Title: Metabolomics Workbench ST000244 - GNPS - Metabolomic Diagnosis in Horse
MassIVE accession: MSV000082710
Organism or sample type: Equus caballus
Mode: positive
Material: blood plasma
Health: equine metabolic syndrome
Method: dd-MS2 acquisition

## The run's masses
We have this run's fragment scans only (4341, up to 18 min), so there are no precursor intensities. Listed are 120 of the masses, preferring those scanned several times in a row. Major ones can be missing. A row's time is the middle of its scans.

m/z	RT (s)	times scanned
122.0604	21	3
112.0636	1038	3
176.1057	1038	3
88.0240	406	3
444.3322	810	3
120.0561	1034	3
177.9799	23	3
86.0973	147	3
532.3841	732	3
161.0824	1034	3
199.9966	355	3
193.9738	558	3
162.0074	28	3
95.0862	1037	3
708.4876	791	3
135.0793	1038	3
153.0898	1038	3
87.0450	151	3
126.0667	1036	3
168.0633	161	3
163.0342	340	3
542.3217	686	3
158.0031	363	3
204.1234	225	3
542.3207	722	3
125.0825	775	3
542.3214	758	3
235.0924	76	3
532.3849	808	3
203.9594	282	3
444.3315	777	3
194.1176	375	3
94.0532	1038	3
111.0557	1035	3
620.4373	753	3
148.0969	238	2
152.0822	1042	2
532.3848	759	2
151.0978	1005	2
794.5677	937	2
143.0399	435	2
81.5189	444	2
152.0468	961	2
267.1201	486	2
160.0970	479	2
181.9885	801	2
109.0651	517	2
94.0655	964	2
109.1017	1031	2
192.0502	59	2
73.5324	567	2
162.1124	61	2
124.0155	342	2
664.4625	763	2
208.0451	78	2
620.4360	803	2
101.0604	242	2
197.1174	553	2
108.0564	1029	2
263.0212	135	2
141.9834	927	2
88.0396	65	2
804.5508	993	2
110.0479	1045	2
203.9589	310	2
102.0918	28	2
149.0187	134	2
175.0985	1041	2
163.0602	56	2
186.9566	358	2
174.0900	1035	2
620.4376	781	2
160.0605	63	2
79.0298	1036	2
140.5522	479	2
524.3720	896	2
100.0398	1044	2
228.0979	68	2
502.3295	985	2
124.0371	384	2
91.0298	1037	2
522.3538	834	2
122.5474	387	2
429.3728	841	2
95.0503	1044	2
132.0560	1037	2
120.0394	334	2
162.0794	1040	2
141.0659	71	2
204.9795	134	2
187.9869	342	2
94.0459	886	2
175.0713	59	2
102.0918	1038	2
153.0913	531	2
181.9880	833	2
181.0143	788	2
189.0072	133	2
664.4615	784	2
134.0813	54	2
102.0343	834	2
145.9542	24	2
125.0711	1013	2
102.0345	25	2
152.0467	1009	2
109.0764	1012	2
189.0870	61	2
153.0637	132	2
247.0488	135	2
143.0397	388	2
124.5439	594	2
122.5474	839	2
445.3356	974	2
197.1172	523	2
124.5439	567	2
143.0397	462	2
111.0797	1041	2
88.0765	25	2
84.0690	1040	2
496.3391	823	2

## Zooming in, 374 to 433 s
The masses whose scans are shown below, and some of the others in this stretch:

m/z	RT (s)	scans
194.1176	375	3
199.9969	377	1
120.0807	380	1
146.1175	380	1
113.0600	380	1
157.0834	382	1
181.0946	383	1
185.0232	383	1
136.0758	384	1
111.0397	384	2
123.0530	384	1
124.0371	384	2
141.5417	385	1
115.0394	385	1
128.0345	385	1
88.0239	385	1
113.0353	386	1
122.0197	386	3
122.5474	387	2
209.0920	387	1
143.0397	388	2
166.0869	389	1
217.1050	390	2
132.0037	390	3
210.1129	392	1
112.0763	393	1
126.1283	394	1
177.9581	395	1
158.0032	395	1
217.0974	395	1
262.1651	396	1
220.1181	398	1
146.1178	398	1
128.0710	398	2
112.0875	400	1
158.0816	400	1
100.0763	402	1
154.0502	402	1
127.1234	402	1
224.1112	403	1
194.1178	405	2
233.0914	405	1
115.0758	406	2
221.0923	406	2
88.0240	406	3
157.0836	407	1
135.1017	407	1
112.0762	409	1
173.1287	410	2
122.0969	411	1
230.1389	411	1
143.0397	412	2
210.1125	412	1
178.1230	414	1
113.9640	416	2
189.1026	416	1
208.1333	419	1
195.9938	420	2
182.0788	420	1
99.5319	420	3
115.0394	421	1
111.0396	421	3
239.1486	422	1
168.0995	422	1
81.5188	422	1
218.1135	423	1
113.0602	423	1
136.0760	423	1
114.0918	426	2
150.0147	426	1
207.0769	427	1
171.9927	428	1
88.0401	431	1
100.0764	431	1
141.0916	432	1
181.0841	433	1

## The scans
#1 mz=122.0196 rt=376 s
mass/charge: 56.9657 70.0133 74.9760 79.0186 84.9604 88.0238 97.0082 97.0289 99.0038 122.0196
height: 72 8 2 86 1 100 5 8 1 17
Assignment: Unassigned.

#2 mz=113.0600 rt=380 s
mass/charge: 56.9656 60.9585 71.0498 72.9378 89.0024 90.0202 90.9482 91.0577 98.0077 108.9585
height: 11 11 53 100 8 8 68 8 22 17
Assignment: Ion formula probably C6H9O2+. This spectrum alone may not be enough to confirm it. Some main peaks are unassigned, so the spectrum may be mixed.

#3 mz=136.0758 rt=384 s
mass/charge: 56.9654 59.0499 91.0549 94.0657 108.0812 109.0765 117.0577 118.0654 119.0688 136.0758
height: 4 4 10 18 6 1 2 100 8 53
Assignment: Composition C8H10NO+; not identified further. May be an in-source fragment. Estimated probability 1.00.
Annotated peaks:
  136.0758 C8H10NO+ (precursor)
  118.0654 C8H8N+ (loss of H2O)
  108.0812 C7H10N+ (loss of CO)
  94.0657 C6H8N+ (loss of C2H2O)
  91.0549 C7H7+ (loss of CH3NO)

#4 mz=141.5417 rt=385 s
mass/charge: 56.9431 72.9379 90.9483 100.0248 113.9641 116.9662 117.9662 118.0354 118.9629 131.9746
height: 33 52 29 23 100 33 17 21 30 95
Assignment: Likely inorganic or metal-containing ion. Estimated probability 0.80.

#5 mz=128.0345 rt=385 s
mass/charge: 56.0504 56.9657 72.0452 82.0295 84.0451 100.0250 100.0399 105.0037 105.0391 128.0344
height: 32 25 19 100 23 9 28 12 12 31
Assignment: Composition C5H6NO3+; not identified further. Estimated probability 0.99.
Annotated peaks:
  128.0344 C5H6NO3+ (precursor)
  100.0399 C4H6NO2+ (loss of CO)
  84.0451 C4H6NO+ (loss of CO2)
  82.0295 C4H4NO+ (loss of CH2O2)
  72.0452 C3H6NO+ (loss of C2O2)
  56.0504 C3H6N+ (loss of C2O3)

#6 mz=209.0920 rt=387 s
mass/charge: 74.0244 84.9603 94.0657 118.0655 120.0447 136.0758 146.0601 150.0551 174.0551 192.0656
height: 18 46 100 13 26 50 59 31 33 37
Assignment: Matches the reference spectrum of Kynurenine. Formula C10H12N2O3, ion [M+H]+, structure Nc1ccccc1C(=O)CC(N)C(=O)O.
Annotated peaks:
  192.0656 C10H10NO3+ (loss of NH3)
  174.0551 C10H8NO2+ (loss of H2O + NH3)
  150.0551 C8H8NO2+ (loss of C2H5NO)
  146.0601 C9H8NO+ (loss of CH5NO2)
  136.0758 C8H10NO+ (loss of C2H3NO2)
  120.0447 C7H6NO+ (loss of C3H7NO2)
  118.0655 C8H8N+ (loss of C2H5NO3)
  94.0657 C6H8N+ (loss of C4H5NO3)
  74.0244 C2H4NO2+ (loss of C8H9NO)

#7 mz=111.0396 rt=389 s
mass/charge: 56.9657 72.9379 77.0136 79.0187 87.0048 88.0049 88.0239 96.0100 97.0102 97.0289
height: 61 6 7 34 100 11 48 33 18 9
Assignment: No annotation.

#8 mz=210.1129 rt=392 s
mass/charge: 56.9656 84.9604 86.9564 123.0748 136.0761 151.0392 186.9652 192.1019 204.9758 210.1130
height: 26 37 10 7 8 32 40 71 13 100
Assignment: Ion formula probably C11H16NO3+.

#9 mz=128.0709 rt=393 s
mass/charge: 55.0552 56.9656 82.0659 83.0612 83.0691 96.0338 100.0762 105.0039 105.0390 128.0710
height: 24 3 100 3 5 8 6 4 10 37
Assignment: Composition C6H10NO2+; not identified further. Estimated probability 1.00.
Chance of each structure:
  O=C(O)C1=NCCCC1 as [M+H]+, p=31%
  Isoguvacine, O=C(O)C1=CCNCC1 as [M+H]+, p=7%
  O=C(O)C1CCC(O)CN1 as [M+H-H2O]+, p=4%
  4-Methylene-proline, C=C1CNC(C(=O)O)C1 as [M+H]+, p=4%
  something else, p=54%
Annotated peaks:
  128.0710 C6H10NO2+ (precursor)
  100.0762 C5H10NO+ (loss of CO)
  82.0659 C5H8N+ (loss of CH2O2)
  55.0552 C4H7+ (loss of C2H3NO2)

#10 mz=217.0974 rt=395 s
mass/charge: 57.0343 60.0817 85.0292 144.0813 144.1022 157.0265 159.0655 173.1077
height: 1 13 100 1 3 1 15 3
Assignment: Ion formula probably C12H13N2O2+. Estimated probability 0.74.
Annotated peaks:
  85.0292 C4H5O2+ (loss of C8H8N2)

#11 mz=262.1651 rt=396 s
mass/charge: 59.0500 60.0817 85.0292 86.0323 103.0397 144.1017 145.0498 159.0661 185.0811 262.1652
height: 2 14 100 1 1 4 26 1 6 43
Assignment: Lipid: CAR 5:0;O (C12H23NO5, [M+H]+). Only the carbons, unsaturation and extra oxygens of the chain are known.
Annotated peaks:
  262.1652 C12H24NO5+ (precursor)
  185.0811 C9H13O4+
  145.0498 C6H9O4+ (loss of C6H15NO)
  85.0292 C4H5O2+ (loss of C8H19NO3)
  60.0817 C3H10N+

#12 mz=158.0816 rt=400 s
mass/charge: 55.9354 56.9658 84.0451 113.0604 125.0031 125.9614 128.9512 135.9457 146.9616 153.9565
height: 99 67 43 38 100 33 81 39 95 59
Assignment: Composition C7H12NO3+; not identified further. This ion alone may not settle the call. Some main peaks are unassigned, so the spectrum may be mixed.

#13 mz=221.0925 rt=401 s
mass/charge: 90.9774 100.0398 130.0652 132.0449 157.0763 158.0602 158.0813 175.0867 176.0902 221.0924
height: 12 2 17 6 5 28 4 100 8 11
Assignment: C11H13N2O3+; most likely C11H12N2O3 as [M+H]+. No structure assigned. Estimated probability 0.95.
Chance of each structure for C11H12N2O3 [M+H]+:
  Oxindolylalanine, NC(CC1C(=O)Nc2ccccc21)C(=O)O, p=41%
  O=C(O)C1CC2c3ccccc3NOC2N1, p=4%
  2-(3-amino-2-oxo-3,4-dihydro-1H-quinolin-4-yl)acetic acid, NC1C(=O)Nc2ccccc2C1CC(=O)O, p=4%
  O=C(O)C1CC2(O)c3ccccc3NC2N1, p=3%
  something else, p=48%
Annotated peaks:
  221.0924 C11H13N2O3+ (precursor)
  175.0867 C10H11N2O+ (loss of CH2O2)
  158.0602 C10H8NO+ (loss of CH5NO2)
  157.0763 C10H9N2+ (loss of CH2O2 + H2O)
  132.0449 C8H6NO+ (loss of C3H7NO2)
  130.0652 C9H8N+ (loss of C2H5NO3)

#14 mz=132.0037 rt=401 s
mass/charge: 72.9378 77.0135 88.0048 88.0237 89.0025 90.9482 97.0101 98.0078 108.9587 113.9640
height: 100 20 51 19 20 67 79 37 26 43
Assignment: Unknown.

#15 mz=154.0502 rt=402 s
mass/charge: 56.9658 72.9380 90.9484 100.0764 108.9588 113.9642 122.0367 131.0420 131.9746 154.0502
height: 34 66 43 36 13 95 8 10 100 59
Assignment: Likely inorganic or metal-containing ion. Estimated probability 0.80.

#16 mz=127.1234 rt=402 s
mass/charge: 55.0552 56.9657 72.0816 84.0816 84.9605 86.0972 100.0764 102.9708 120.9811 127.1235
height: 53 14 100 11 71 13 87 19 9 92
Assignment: Ion formula probably C7H15N2+. May be an in-source fragment.

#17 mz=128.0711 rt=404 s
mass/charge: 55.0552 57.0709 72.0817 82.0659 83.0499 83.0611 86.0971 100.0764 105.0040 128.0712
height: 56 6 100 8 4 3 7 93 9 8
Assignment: Composition C6H10NO2+; not identified further. Estimated probability 1.00.
Chance of each structure for C6H11NO3 [M+H-H2O]+:
  N-Isobutyrylglycine, CC(C)C(=O)NCC(=O)O, p=6%
  2-formamido-3-methylbutanoic acid, CC(C)C(NC=O)C(=O)O, p=4%
  something else, p=90%
Annotated peaks:
  128.0712 C6H10NO2+ (precursor)
  100.0764 C5H10NO+ (loss of CO)
  82.0659 C5H8N+ (loss of CH2O2)
  72.0817 C4H10N+ (loss of C2O2)
  57.0709 C4H9+ (loss of C2HNO2)
  55.0552 C4H7+ (loss of C2H3NO2)

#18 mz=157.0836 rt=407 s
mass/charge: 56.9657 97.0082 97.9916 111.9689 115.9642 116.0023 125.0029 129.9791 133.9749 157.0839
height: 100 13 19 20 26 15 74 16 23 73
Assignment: Composition C6H14NaO3+; not identified further. This ion alone may not settle the call. Some main peaks are unassigned, so the spectrum may be mixed.

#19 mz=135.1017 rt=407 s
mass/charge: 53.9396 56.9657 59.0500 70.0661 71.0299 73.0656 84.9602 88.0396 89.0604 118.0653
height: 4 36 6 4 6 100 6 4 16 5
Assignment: Tentatively 2-(2-Ethoxyethoxy)ethanol, CCOCCOCCO (C6H14O3, [M+H]+). This scan alone may not settle the call. Estimated probability 0.63.
Chance of each structure for C6H14O3 [M+H]+:
  2-(2-Ethoxyethoxy)ethanol, CCOCCOCCO, p=63%
  something else, p=37%
Annotated peaks:
  89.0604 C4H9O2+ (loss of C2H6O)
  73.0656 C4H9O+ (loss of C2H6O2)
  59.0500 C3H7O+ (loss of C3H8O2)

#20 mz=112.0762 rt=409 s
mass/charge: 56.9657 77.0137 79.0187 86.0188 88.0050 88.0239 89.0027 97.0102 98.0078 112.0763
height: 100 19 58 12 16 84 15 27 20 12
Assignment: Ion formula probably C6H10NO+. Some main peaks are unassigned, so the spectrum may be mixed.

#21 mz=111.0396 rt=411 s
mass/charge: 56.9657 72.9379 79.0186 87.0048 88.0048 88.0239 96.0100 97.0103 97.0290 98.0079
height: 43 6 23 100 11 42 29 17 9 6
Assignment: No confident match or formula.

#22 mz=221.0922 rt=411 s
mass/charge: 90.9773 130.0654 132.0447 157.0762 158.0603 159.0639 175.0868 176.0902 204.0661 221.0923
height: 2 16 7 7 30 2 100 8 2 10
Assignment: C11H13N2O3+; most likely C11H12N2O3 as [M+H]+. No structure assigned. Estimated probability 0.97. Likely class: Indoles and derivatives.
Chance of each structure for C11H12N2O3 [M+H]+:
  Oxindolylalanine, NC(CC1C(=O)Nc2ccccc21)C(=O)O, p=41%
  O=C(O)C1CC2c3ccccc3NOC2N1, p=4%
  2-(3-amino-2-oxo-3,4-dihydro-1H-quinolin-4-yl)acetic acid, NC1C(=O)Nc2ccccc2C1CC(=O)O, p=4%
  O=C(O)C1CC2(O)c3ccccc3NC2N1, p=3%
  something else, p=48%
Annotated peaks:
  221.0923 C11H13N2O3+ (precursor)
  175.0868 C10H11N2O+ (loss of CH2O2)
  158.0603 C10H8NO+ (loss of CH5NO2)
  157.0762 C10H9N2+ (loss of CH2O2 + H2O)
  132.0447 C8H6NO+ (loss of C3H7NO2)
  130.0654 C9H8N+ (loss of C2H5NO3)

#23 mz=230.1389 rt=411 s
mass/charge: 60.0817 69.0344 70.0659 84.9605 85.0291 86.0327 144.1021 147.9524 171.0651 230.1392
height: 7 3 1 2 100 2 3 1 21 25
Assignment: Fragments are those of a acylcarnitine. Mass fits CAR 4:1, C11H19NO4, as [M+H]+.
Annotated peaks:
  230.1392 C11H20NO4+ (precursor)
  171.0651 C8H11O4+ (loss of C3H9N)
  85.0291 C4H5O2+ (loss of C7H15NO2)
  60.0817 C3H10N+ (loss of C8H10O4)

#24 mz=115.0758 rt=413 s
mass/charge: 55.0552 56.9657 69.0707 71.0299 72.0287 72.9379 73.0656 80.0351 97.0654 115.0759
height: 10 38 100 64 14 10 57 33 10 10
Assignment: C6H11O2+; most likely C6H10O2 as [M+H]+. No structure assigned. Estimated probability 0.97.
Chance of each structure for C6H10O2 [M+H]+:
  Caprolactone, O=C1CCCCCO1, p=19%
  5-Hexanolide, CC1CCCC(=O)O1, p=11%
  Gamma-Caprolactone, CCC1CCC(=O)O1, p=7%
  Hexane-2,5-dione, CC(=O)CCC(C)=O, p=3%
  something else, p=60%
Annotated peaks:
  115.0759 C6H11O2+ (precursor)
  97.0654 C6H9O+ (loss of H2O)
  73.0656 C4H9O+ (loss of C2H2O)
  69.0707 C5H9+ (loss of CH2O2)
  55.0552 C4H7+ (loss of C2H4O2)

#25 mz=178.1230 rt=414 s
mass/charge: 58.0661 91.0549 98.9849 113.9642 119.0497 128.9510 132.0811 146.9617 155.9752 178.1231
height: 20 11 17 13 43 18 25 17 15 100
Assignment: Composition C11H16NO+; not identified further. Estimated probability 1.00.
Chance of each structure for C11H16NO [M]+:
  (2-formylphenyl)methyl-trimethylazanium, C[N+](C)(C)Cc1ccccc1C=O, p=28%
  trimethyl(phenacyl)azanium, C[N+](C)(C)CC(=O)c1ccccc1, p=17%
  (3-formylphenyl)methyl-trimethylazanium, C[N+](C)(C)Cc1cccc(C=O)c1, p=11%
  (4-formylphenyl)methyl-trimethylazanium, C[N+](C)(C)Cc1ccc(C=O)cc1, p=7%
  something else, p=37%
Annotated peaks:
  178.1231 C11H16NO+ (precursor)
  132.0811 C9H10N+ (loss of C2H6O)
  119.0497 C8H7O+ (loss of C3H9N)
  91.0549 C7H7+ (loss of C4H9NO)
  58.0661 C3H8N+ (loss of C8H8O)

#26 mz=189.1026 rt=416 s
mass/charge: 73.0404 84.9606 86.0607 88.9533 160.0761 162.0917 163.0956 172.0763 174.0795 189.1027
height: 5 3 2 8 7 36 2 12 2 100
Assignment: Composition C11H13N2O+; not identified further. Estimated probability 1.00.
Annotated peaks:
  189.1027 C11H13N2O+ (precursor)
  172.0763 C11H10NO+ (loss of NH3)
  162.0917 C10H12NO+ (loss of HCN)
  160.0761 C10H10NO+ (loss of CH3N)
  86.0607 C4H8NO+ (loss of C7H5N)
  73.0404 C2H5N2O+ (loss of C9H8)

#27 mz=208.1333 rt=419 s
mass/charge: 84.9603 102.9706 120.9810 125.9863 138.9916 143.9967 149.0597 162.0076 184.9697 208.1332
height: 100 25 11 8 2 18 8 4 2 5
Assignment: Ion formula probably C12H18NO2+. Some main peaks are unassigned, so the spectrum may be mixed.

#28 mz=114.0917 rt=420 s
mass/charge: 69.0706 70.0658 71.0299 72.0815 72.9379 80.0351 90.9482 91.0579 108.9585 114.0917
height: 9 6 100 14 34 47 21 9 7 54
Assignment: Ion formula probably C6H12NO+. Some main peaks are unassigned, so the spectrum may be mixed.

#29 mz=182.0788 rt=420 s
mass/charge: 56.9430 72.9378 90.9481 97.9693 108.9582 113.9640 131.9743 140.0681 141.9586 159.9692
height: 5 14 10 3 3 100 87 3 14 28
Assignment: Composition C7H13NNaO3+; not identified further. This ion alone may not settle the call. Some main peaks are unassigned, so the spectrum may be mixed.

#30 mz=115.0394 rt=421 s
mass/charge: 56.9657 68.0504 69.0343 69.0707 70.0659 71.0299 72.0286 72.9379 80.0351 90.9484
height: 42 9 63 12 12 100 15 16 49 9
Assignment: Losses from the precursor: CH2O2 to 69.0343. Fragments with one fitting formula: 69.0343 C4H5O+.

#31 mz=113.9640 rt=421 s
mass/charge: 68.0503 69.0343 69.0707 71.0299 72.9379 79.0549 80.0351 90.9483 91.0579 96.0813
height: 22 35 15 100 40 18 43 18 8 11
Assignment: No confident match or formula.

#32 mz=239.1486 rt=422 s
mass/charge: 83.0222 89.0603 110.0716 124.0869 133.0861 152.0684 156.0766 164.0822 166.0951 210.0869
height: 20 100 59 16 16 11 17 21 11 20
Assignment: C10H23O6+; most likely C10H22O6 as [M+H]+. No structure assigned.

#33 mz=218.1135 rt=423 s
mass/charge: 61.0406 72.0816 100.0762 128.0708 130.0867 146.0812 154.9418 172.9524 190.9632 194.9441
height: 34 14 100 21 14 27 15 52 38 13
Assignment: Ion formula probably C8H16N3O4+. Estimated probability 0.56.
Annotated peaks:
  146.0812 C6H12NO3+ (loss of C2H4N2O)
  130.0867 C6H12NO2+ (loss of C2H4N2O2)
  128.0708 C6H10NO2+ (loss of C2H6N2O2)
  100.0762 C5H10NO+ (loss of C3H6N2O3)
  72.0816 C4H10N+ (loss of C4H6N2O4)

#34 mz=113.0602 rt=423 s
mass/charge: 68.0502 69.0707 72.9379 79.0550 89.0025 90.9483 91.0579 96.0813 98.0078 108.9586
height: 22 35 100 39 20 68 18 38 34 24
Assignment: C6H9O2+; most likely C6H8O2 as [M+H]+. No structure assigned. Some main peaks are unassigned, so the spectrum may be mixed.

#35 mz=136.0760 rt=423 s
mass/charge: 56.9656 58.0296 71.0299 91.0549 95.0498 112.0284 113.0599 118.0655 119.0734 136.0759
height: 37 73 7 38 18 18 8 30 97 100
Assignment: Composition C8H10NO+; not identified further. Estimated probability 1.00.
Annotated peaks:
  136.0759 C8H10NO+ (precursor)
  119.0734 C8H9N+•
  118.0655 C8H8N+ (loss of H2O)
  95.0498 C6H7O+ (loss of C2H3N)
  91.0549 C7H7+ (loss of CH3NO)
  58.0296 C2H4NO+ (loss of C6H6)

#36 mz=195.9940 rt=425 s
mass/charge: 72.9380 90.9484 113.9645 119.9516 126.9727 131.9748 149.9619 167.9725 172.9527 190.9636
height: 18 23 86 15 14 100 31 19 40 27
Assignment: Likely inorganic or metal-containing ion. Estimated probability 0.80.

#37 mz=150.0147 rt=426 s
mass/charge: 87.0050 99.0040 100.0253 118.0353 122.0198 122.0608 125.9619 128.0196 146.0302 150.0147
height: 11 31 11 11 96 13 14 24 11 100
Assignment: Losses from the precursor: CO to 122.0198.

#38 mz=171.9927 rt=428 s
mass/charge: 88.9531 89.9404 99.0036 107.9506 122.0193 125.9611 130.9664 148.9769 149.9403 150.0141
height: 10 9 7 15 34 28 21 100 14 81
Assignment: Likely inorganic or metal-containing ion. Estimated probability 0.80.

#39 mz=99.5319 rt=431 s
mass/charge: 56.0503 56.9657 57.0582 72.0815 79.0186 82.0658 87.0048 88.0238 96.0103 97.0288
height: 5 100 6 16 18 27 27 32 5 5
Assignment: Unknown.

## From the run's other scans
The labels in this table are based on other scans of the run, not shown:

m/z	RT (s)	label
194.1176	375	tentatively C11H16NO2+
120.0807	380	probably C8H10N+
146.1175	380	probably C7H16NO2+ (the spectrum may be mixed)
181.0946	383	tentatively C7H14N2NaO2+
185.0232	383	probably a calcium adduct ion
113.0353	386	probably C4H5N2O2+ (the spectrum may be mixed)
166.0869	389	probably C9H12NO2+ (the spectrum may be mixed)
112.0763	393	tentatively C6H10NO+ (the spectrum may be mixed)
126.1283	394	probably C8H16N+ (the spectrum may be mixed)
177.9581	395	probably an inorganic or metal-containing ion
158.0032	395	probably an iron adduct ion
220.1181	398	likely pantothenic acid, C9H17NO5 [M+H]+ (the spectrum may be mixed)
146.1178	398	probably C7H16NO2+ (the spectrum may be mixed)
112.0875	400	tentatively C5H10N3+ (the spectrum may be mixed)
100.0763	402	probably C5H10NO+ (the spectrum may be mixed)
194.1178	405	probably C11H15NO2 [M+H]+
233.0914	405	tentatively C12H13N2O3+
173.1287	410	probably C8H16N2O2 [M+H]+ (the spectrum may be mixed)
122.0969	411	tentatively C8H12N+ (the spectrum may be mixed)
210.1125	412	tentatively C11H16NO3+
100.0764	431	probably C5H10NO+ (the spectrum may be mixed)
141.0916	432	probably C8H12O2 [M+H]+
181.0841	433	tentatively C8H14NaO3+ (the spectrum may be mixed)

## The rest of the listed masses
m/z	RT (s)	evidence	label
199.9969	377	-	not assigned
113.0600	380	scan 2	tentatively C6H9O2+ (the spectrum may be mixed)
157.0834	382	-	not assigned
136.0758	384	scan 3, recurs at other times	C8H10NO+ (perhaps background, or a peak's tail)
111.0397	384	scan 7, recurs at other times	not assigned (perhaps background, or a peak's tail)
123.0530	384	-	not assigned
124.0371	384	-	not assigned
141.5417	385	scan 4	probably an inorganic or metal-containing ion
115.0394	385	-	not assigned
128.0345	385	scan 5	C5H6NO3+
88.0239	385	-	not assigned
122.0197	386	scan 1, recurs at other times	not assigned (perhaps background, or a peak's tail)
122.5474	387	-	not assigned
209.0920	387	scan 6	putatively Kynurenine, C10H12N2O3 [M+H]+
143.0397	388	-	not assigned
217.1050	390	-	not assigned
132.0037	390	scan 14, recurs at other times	not assigned (perhaps background, or a peak's tail)
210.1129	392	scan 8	tentatively C11H16NO3+
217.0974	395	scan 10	tentatively C12H13N2O2+
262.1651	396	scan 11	CAR 5:0;O, C12H23NO5 [M+H]+
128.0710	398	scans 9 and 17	C6H10NO2+
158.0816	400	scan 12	probably C7H12NO3+ (the spectrum may be mixed)
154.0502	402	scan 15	probably an inorganic or metal-containing ion
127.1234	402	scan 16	tentatively C7H15N2+
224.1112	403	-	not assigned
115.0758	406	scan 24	probably C6H10O2 [M+H]+
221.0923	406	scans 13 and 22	probably C11H12N2O3 [M+H]+
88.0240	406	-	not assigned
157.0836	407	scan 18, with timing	probably [M+Na]+ of the molecule that gives 135.1017 (tentatively 2-(2-Ethoxyethoxy)ethanol), usually a lab contaminant
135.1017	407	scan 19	tentatively 2-(2-Ethoxyethoxy)ethanol, C6H14O3 [M+H]+, usually a lab contaminant
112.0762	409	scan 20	tentatively C6H10NO+ (the spectrum may be mixed)
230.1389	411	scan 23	CAR 4:1, C11H19NO4 [M+H]+
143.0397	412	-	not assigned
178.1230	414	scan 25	C11H16NO+
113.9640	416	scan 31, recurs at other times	not assigned (perhaps background, or a peak's tail)
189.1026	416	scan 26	C11H13N2O+
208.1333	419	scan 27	tentatively C12H18NO2+ (the spectrum may be mixed)
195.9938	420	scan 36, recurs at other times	probably an inorganic or metal-containing ion (perhaps background, or a peak's tail)
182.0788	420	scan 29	probably C7H13NNaO3+ (the spectrum may be mixed)
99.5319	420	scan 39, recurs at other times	not assigned (perhaps background, or a peak's tail)
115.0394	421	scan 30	not assigned
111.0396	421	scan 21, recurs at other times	not assigned (perhaps background, or a peak's tail)
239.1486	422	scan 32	probably C10H22O6 [M+H]+
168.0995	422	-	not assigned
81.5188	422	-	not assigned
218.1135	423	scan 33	tentatively C8H16N3O4+
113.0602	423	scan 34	probably C6H8O2 [M+H]+ (the spectrum may be mixed)
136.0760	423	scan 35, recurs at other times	C8H10NO+ (perhaps background, or a peak's tail)
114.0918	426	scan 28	tentatively C6H12NO+ (the spectrum may be mixed)
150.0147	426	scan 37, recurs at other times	not assigned (perhaps background, or a peak's tail)
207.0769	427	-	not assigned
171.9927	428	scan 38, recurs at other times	probably an inorganic or metal-containing ion (perhaps background, or a peak's tail)
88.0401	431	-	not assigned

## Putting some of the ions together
- At 407 s, 2 masses probably come from one molecule, tentatively 2-(2-Ethoxyethoxy)ethanol (C6H14O3), usually a lab contaminant: 135.1017 [M+H]+ and 157.0836 [M+Na]+.